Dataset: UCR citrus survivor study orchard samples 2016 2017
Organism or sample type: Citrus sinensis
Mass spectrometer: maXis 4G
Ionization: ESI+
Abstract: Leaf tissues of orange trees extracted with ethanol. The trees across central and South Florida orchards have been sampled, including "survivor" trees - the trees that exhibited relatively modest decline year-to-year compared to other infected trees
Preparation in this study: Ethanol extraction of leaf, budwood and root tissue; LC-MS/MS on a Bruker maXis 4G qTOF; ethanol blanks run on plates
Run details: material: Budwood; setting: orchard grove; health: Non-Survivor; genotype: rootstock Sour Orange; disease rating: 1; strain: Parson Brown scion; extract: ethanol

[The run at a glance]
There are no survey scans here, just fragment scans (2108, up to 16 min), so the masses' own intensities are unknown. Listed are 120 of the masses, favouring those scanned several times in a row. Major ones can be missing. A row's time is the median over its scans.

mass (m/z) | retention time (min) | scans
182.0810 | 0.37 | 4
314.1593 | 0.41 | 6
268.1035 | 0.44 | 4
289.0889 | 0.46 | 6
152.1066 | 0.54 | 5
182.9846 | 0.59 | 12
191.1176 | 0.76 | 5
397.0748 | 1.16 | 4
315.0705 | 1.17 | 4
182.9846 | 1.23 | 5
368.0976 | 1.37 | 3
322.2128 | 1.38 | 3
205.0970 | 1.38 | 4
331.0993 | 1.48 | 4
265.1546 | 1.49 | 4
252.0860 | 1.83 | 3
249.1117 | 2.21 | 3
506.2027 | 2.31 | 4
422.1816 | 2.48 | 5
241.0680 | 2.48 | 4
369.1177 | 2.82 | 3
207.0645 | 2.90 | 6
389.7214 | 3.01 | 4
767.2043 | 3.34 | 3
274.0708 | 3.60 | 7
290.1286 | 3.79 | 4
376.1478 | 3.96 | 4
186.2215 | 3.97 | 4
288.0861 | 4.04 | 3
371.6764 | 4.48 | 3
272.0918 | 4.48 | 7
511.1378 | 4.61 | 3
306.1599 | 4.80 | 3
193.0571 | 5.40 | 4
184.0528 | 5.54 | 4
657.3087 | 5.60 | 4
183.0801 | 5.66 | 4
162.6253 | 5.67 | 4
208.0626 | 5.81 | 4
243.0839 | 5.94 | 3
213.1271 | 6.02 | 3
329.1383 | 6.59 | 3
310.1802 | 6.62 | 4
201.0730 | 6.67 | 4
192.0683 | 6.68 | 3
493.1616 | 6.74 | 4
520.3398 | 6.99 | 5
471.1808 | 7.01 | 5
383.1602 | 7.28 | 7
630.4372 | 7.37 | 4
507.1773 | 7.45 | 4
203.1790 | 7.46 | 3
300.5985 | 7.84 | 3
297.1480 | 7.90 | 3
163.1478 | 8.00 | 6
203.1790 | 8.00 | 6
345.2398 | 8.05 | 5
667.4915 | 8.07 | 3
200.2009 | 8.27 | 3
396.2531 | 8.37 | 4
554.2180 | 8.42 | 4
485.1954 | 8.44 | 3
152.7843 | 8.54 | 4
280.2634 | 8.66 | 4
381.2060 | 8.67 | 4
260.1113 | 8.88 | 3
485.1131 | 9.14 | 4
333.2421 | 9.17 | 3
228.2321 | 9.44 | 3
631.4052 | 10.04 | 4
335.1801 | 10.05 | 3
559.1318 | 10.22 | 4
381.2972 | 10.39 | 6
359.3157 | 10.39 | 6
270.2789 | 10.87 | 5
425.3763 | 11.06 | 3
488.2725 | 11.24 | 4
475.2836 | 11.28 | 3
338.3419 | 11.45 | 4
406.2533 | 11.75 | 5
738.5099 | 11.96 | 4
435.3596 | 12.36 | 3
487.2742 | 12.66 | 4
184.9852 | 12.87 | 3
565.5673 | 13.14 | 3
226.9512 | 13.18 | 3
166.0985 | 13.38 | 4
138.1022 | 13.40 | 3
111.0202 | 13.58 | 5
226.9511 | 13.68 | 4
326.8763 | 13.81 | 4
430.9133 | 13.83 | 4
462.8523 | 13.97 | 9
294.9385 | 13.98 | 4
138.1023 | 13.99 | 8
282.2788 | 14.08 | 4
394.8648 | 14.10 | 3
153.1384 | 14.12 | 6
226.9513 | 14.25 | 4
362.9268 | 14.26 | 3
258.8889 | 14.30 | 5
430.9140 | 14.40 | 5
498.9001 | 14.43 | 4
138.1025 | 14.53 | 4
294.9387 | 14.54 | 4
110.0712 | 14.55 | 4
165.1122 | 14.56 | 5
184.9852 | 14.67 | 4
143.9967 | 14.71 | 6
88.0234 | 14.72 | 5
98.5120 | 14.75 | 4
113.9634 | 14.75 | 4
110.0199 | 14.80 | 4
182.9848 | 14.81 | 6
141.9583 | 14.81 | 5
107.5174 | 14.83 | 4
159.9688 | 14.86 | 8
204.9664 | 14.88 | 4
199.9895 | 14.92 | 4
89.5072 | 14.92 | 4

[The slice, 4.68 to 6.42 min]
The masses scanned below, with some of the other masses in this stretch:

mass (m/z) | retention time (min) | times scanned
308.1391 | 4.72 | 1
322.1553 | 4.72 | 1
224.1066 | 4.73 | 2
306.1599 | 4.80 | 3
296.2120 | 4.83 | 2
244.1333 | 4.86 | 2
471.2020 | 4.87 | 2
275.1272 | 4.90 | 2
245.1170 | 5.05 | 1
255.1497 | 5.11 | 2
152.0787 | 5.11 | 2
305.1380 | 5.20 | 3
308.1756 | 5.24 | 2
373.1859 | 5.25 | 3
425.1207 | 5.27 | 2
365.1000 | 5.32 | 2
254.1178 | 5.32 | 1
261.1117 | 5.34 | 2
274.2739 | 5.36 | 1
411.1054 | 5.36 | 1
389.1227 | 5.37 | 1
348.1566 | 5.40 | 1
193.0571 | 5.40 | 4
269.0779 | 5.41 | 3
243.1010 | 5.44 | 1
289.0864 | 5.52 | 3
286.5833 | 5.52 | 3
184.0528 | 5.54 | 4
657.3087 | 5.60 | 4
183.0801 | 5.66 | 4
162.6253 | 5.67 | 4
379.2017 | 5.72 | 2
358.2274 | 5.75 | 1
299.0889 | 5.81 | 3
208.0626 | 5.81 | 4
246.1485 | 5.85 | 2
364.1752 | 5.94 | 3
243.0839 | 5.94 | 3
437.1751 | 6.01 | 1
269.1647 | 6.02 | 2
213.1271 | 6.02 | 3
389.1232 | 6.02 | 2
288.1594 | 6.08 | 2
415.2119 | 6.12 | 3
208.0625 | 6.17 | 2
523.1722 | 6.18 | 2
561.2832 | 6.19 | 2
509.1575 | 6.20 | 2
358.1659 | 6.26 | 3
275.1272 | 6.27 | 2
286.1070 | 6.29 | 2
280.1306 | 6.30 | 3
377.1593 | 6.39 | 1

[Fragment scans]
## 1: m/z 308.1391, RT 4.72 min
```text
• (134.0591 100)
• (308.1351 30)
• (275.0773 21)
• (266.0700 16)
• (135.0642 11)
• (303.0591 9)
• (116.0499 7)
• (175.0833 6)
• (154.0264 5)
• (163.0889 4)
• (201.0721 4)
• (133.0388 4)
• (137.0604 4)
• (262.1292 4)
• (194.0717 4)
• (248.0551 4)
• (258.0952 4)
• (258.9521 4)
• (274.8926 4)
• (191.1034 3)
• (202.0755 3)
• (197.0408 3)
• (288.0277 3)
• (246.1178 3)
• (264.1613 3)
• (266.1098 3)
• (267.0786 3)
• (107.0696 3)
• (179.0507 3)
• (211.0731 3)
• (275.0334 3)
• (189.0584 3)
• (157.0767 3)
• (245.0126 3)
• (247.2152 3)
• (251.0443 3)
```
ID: Ion C18H18N3O2+, likely [M+H]+ of C18H17N3O2; structure open. (p = 0.90).
Assigned peaks:
  134.0591 C8H8NO+
  133.0388 C7H5N2O+
  116.0499 C8H6N+
Candidates for C18H17N3O2 [M+H]+, with the chance of each:
  Anitrazafen, COc1ccc(-c2nnc(C)nc2-c2ccc(OC)cc2)cc1: 35%
  CNc1ccccc1C(=O)NCC(=O)c1c[nH]c2ccccc12 (in silico): 7%
  something else: 58%

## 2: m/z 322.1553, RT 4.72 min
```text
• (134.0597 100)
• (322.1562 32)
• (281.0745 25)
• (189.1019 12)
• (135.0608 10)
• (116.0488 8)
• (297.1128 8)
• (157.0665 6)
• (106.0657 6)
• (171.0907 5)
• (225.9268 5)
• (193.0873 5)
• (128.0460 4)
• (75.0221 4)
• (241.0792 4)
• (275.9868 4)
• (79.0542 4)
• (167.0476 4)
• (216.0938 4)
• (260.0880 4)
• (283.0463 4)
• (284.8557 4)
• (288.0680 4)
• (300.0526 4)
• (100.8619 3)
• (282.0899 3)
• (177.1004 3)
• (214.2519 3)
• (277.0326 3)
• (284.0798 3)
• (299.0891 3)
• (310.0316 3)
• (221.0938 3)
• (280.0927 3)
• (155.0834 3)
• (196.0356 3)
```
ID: Ion formula probably C19H20N3O2+. (p = 0.60).
Assigned peaks:
  322.1562 C19H20N3O2+ (precursor)
  189.1019 C11H13N2O+
  171.0907 C11H11N2+
  134.0597 C8H8NO+
  128.0460 C4H6N3O2+
  116.0488 C8H6N+
  106.0657 C7H8N+
  79.0542 C6H7+

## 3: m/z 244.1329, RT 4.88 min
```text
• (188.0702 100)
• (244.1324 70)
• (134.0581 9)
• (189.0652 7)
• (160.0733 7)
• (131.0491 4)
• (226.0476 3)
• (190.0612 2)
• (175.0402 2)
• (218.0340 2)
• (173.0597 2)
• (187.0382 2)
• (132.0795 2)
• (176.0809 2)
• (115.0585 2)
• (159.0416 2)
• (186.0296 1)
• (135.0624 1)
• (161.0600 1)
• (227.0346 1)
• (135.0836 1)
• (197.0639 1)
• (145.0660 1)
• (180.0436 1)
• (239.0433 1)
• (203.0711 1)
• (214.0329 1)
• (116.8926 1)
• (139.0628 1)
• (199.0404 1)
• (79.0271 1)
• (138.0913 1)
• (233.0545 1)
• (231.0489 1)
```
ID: Ion formula probably C15H18NO2+. A better scan would help confirm this. (p = 0.80).
Assigned peaks:
  244.1324 C15H18NO2+ (precursor)
  188.0702 C11H10NO2+ loss of C4H8

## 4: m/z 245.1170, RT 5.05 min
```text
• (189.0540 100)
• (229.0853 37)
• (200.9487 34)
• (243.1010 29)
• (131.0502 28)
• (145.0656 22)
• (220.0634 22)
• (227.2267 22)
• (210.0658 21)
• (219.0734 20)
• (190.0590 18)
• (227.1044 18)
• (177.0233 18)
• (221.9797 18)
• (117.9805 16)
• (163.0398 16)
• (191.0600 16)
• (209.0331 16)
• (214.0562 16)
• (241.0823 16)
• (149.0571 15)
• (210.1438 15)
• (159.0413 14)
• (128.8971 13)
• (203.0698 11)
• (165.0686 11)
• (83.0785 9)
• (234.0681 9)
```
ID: Precursor loses C3H6 to 203.0698, C4H8 to 189.0540. No formula scored well. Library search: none.

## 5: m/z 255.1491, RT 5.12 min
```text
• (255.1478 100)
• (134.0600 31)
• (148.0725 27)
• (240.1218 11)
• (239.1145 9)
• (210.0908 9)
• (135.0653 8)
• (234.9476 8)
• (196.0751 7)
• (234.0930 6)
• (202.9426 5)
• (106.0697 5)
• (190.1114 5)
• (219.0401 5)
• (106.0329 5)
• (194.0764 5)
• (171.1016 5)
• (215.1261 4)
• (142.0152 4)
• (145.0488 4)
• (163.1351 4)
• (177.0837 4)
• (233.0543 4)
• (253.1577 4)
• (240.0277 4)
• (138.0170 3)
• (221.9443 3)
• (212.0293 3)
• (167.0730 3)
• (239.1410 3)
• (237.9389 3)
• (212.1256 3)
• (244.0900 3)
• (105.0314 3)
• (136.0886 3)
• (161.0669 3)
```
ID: Ion C16H19N2O+, likely [M+H]+ of C16H18N2O; structure open.

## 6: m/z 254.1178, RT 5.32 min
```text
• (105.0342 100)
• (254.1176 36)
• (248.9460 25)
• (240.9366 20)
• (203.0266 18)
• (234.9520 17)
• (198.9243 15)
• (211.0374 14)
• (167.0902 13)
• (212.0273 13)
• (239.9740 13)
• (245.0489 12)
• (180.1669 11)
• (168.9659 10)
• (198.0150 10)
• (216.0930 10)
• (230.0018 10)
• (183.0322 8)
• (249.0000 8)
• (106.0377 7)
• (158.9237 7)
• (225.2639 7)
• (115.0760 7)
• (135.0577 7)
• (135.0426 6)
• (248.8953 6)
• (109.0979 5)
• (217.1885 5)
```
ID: The ion is C16H16NO2+. A better scan would help confirm this. Some main peaks are unassigned, so the spectrum may be mixed.

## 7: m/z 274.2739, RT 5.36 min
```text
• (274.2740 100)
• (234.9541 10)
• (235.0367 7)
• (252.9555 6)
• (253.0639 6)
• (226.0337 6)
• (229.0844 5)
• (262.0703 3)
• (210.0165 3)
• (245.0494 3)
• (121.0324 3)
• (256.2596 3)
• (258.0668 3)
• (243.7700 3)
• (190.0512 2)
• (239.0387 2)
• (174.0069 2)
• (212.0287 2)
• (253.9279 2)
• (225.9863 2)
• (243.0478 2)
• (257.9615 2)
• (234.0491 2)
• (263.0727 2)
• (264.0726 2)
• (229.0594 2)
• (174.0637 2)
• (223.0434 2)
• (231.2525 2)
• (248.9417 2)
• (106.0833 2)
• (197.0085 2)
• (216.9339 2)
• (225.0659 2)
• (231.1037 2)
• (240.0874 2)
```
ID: Ion formula probably C16H36NO2+.

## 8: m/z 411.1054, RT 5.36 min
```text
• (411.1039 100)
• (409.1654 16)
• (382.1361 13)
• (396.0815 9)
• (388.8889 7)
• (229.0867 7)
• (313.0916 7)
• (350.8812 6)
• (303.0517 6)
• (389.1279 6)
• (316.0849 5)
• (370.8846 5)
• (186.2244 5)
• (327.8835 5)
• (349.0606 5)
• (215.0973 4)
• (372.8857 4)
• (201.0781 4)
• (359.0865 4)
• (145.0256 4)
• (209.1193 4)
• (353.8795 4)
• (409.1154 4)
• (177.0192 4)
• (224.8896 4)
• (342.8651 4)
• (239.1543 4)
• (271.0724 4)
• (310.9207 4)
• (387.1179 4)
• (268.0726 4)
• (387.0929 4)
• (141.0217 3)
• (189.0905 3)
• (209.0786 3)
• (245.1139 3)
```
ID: Ion formula probably C20H20NaO8+. A better scan would help confirm this.

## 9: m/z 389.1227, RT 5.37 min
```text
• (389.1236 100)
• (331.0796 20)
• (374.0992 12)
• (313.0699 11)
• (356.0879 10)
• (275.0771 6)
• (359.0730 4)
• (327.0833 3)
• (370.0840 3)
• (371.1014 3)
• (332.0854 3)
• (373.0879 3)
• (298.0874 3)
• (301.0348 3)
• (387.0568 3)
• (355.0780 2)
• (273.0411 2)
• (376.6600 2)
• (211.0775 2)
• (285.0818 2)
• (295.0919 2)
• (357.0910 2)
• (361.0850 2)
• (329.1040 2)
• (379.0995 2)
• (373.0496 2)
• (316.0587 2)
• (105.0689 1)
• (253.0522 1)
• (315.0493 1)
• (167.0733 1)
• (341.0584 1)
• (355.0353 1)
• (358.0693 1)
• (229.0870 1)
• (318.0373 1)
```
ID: Tentatively Artemetin, COc1ccc(-c2oc3cc(OC)c(OC)c(O)c3c(=O)c2OC)cc1OC or a related isomer (C20H20O8, [M+H]+). (p = 0.59).
Assigned peaks:
  389.1236 C20H21O8+ (precursor)
  374.0992 C19H18O8+•
  356.0879 C19H16O7+•
  331.0796 C17H15O7+ loss of C3H6O
  315.0493 C16H11O7+ loss of C4H10O
  313.0699 C17H13O6+ loss of C3H8O2
  301.0348 C15H9O7+ loss of C5H12O
  105.0689 C8H9+
Candidates for C20H20O8 [M+H]+, with the chance of each:
  Artemetin, COc1ccc(-c2oc3cc(OC)c(OC)c(O)c3c(=O)c2OC)cc1OC: 25%
  COc1cc(OC)cc(-c2oc3cc(OC)c(O)c(OC)c3c(=O)c2OC)c1: 5%
  8-C-Methylquercetagetin 3,6,7,4'-tetramethyl ether, COc1ccc(-c2oc3c(C)c(OC)c(OC)c(O)c3c(=O)c2OC)cc1O: 5%
  something else: 65%

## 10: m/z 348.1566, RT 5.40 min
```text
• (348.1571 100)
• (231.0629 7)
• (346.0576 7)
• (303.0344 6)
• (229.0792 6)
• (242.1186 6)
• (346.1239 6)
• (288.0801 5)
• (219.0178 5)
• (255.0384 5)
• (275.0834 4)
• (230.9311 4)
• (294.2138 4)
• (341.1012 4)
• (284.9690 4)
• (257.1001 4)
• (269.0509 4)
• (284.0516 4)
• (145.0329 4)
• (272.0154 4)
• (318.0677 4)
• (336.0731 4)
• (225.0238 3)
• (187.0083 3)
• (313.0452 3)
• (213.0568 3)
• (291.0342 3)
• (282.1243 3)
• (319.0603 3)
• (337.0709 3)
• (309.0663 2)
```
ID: The ion is C20H23NNaO3+. Another ion of the same compound would help confirm this.

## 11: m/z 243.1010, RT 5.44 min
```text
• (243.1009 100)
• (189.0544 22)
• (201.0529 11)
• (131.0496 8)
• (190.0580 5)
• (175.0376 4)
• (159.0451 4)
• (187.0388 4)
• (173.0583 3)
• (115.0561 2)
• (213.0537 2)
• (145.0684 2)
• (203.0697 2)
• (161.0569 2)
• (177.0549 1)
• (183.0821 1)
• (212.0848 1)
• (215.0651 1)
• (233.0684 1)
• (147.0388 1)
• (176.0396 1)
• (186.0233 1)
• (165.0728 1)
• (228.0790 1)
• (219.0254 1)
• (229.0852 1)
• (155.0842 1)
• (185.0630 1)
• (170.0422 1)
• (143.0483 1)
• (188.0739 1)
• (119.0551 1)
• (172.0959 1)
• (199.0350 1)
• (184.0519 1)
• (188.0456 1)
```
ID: The ion is C15H15O3+. A better scan would help confirm this. (p = 0.97).
Assigned peaks:
  243.1009 C15H15O3+ (precursor)
  229.0852 C14H13O3+ loss of CH2
  213.0537 C13H9O3+ loss of C2H6
  203.0697 C12H11O3+ loss of C3H4
  189.0544 C11H9O3+ loss of C4H6
  187.0388 C11H7O3+ loss of C4H8
  177.0549 C10H9O3+ loss of C5H6
  131.0496 C9H7O+
Candidates for C15H16O4 [M+H-H2O]+, with the chance of each:
  Auraptenol, C=C(C)C(O)Cc1c(OC)ccc2ccc(=O)oc12: 17%
  something else: 83%

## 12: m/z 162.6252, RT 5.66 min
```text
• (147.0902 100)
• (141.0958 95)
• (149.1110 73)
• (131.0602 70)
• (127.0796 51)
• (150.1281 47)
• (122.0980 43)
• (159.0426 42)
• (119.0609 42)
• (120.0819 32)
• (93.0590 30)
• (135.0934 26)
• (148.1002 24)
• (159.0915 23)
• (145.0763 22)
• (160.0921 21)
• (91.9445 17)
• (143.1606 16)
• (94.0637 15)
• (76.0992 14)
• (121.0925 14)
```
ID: No formula scored well. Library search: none.

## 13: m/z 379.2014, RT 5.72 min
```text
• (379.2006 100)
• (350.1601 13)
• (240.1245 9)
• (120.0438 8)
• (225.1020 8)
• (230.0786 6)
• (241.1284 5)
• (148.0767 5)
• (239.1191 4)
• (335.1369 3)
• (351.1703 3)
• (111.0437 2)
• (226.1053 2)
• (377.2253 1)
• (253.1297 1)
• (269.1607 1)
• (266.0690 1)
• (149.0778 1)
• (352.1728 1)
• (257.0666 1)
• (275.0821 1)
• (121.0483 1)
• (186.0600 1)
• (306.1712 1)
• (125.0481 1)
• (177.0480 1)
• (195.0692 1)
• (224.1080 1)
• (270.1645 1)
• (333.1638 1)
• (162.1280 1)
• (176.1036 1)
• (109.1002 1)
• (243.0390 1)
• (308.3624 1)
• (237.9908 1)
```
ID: Precursor loses C2H4 to 351.1703. Small ions: 162.1280 C11H16N+, 111.0437 C6H7O2+. No formula scored well. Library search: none.

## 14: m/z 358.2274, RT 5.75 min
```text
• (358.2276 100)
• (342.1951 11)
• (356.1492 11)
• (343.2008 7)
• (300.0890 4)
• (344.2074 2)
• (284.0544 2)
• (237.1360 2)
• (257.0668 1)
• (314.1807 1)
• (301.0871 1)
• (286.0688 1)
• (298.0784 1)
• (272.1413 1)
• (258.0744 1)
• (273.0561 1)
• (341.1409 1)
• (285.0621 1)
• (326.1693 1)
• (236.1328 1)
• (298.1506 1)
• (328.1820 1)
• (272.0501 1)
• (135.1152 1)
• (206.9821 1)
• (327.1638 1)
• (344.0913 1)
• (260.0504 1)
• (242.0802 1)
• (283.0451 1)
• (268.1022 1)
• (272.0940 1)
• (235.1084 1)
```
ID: Ion formula probably C24H28N3+. A better scan would help confirm this.

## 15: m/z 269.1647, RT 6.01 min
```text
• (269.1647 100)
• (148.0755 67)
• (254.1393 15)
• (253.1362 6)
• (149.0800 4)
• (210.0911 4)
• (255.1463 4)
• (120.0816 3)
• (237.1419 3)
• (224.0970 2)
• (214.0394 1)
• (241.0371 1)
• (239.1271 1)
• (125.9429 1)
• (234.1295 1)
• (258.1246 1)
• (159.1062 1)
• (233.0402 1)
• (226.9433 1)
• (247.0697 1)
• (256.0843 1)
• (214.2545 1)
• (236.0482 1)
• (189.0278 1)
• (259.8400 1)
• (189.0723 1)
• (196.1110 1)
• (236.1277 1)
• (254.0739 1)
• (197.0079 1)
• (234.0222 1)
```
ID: Tentatively Michler`s ketone, CN(C)c1ccc(C(=O)c2ccc(N(C)C)cc2)cc1 (C17H20N2O, [M+H]+). A better scan would help confirm this. (p = 0.54).
Assigned peaks:
  269.1647 C17H21N2O+ (precursor)
  210.0911 C14H12NO+ loss of C3H9N
  148.0755 C9H10NO+
  120.0816 C8H10N+
Candidates for C17H20N2O [M+H]+, with the chance of each:
  Michler`s ketone, CN(C)c1ccc(C(=O)c2ccc(N(C)C)cc2)cc1: 54%
  1,3-diethyldiphenylurea, CCN(C(=O)N(CC)c1ccccc1)c1ccccc1: 3%
  something else: 43%

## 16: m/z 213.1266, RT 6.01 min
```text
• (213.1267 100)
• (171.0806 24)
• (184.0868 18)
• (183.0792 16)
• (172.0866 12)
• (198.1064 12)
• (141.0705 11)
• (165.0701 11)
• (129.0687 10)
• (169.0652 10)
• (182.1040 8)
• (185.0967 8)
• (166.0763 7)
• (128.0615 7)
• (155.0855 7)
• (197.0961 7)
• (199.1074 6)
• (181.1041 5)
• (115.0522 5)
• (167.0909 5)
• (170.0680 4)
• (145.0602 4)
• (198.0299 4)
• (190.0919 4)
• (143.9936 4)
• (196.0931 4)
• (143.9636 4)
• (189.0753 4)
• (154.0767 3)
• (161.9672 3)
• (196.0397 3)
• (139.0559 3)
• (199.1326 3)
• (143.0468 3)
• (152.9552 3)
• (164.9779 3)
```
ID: The ion is C15H17O+. A better scan would help confirm this.

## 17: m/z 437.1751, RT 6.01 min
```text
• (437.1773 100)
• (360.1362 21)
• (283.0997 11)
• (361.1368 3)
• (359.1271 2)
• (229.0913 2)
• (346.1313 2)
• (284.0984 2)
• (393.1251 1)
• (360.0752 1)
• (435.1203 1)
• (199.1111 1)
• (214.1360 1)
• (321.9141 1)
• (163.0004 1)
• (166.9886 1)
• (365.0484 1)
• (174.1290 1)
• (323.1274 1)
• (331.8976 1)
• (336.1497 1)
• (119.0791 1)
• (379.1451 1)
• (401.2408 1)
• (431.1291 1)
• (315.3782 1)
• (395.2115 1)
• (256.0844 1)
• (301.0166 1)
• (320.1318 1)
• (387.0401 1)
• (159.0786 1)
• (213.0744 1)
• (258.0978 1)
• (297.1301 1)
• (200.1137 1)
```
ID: Ion C30H21N4+, likely [M+H]+ of C30H20N4; structure open. A better scan would help confirm this. (p = 0.74).
Assigned peaks:
  437.1773 C30H21N4+ (precursor)
  360.1362 C24H16N4+•

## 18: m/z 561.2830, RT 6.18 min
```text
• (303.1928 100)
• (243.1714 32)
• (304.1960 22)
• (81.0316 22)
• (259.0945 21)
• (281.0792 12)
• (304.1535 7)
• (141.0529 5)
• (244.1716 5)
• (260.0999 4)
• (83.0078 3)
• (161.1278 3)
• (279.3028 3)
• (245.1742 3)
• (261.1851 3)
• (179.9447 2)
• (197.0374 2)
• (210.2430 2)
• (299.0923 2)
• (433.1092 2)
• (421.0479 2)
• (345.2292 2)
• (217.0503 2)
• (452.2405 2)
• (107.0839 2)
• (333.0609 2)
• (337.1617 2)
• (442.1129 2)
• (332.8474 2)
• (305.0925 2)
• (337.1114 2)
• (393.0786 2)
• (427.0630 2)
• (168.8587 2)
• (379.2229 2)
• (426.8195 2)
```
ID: Ion formula probably C32H42NaO7+. (p = 0.53).
Assigned peaks:
  303.1928 C17H28NaO3+
  281.0792 C15H14NaO4+
  259.0945 C13H16NaO4+
  243.1714 C15H24NaO+
  141.0529 C5H10NaO3+
  81.0316 C3H6NaO+

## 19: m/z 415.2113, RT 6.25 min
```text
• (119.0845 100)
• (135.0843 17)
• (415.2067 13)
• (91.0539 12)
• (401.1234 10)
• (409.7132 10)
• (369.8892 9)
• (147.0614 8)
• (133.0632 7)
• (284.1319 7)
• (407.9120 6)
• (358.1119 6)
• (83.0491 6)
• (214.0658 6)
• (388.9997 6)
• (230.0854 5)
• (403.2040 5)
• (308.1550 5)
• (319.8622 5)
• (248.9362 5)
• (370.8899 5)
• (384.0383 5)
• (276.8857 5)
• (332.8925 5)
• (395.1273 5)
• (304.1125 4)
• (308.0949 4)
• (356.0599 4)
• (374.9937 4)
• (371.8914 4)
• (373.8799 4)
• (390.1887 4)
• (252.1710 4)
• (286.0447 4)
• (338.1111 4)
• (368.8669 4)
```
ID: Ion C24H31O6+, likely [M+H]+ of C24H30O6; structure open. (p = 0.80).
Assigned peaks:
  415.2067 C24H31O6+ (precursor)
  119.0845 C9H11+
  91.0539 C7H7+
  83.0491 C5H7O+
Candidates, with the chance of each:
  Dimethyldibenzylidene sorbitol, Cc1ccc(C2OC3COC(c4ccc(C)c(C)c4)OC3C(C(O)CO)O2)cc1C as [M+H]+: 15%
  CCc1ccc(C2OC3COC(c4ccc(CC)cc4)OC3C(C(O)CO)O2)cc1 as [M+H]+: 12%
  Schizandrin, COc1cc2c(c(OC)c1OC)-c1c(cc(OC)c(OC)c1OC)CC(C)(O)C(C)C2 as [M+H-H2O]+: 6%
  something else: 67%

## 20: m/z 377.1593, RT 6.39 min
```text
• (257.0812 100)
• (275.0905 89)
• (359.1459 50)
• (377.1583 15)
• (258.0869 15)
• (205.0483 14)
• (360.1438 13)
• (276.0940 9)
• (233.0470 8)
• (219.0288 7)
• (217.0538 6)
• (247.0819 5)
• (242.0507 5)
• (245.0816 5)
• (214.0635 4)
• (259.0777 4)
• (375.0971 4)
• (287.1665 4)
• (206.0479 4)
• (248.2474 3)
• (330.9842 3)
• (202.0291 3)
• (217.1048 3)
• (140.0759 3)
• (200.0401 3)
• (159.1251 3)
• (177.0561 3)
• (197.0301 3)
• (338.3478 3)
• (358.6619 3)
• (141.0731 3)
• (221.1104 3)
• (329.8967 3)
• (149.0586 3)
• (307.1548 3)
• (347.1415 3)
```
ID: The ion is C20H25O7+. A better scan would help confirm this. (p = 0.95).
Assigned peaks:
  377.1583 C20H25O7+ (precursor)
  275.0905 C15H15O5+
  257.0812 C15H13O4+
  247.0819 C10H15O7+
  219.0288 C11H7O5+
  205.0483 C11H9O4+

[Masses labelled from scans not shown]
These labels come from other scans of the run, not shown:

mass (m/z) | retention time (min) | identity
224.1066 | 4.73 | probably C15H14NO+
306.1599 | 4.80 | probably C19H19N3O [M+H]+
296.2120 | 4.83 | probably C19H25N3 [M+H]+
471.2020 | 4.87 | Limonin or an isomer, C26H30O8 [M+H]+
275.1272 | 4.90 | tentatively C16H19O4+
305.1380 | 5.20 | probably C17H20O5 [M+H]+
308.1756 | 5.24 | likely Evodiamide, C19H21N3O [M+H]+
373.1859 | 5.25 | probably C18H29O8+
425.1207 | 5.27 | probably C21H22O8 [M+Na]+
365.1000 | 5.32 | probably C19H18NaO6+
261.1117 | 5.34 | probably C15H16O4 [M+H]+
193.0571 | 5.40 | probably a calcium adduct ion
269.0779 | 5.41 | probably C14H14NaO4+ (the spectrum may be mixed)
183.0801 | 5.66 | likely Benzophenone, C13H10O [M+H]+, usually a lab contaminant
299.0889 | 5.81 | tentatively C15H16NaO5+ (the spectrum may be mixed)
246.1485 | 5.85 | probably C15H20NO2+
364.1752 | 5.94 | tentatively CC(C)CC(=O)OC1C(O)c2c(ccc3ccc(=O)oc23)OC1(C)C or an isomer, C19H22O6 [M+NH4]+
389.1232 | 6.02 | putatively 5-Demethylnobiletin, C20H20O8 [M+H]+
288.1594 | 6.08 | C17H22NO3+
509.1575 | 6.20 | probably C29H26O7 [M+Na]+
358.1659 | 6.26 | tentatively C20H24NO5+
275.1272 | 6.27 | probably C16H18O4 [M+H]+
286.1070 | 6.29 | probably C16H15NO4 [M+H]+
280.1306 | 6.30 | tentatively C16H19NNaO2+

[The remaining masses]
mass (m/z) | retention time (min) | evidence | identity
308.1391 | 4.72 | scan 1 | probably C18H17N3O2 [M+H]+
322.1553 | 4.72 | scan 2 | tentatively C19H20N3O2+
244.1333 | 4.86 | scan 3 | tentatively C15H18NO2+
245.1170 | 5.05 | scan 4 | unknown
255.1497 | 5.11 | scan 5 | probably C16H18N2O [M+H]+
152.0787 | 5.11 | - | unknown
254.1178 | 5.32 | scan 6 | probably C16H16NO2+ (the spectrum may be mixed)
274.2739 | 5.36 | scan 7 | tentatively C16H36NO2+
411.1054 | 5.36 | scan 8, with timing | probably [M+Na]+ of the molecule that gives 389.1227 (tentatively Artemetin or an isomer)
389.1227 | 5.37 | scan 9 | tentatively Artemetin or an isomer, C20H20O8 [M+H]+
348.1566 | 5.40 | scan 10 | probably C20H23NNaO3+
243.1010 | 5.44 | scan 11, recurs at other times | probably C15H15O3+ (perhaps background, or a peak's tail)
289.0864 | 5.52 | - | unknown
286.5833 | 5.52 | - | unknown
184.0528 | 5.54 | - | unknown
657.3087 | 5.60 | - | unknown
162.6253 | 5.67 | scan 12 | unknown
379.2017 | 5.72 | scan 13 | unknown
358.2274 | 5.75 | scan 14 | tentatively C24H28N3+
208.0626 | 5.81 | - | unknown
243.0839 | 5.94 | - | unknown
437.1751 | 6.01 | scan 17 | probably C30H20N4 [M+H]+
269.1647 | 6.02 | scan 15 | tentatively Michler`s ketone, C17H20N2O [M+H]+, usually a lab contaminant
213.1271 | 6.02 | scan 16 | probably C15H17O+
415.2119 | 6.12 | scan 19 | probably C24H30O6 [M+H]+
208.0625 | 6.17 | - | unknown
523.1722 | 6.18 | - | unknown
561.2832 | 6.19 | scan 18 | tentatively C32H42NaO7+
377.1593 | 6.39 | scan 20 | probably C20H25O7+

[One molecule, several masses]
- At 5.37 min, 2 masses probably come from one molecule, tentatively Artemetin or an isomer (C20H20O8): 389.1227 [M+H]+ and 411.1054 [M+Na]+.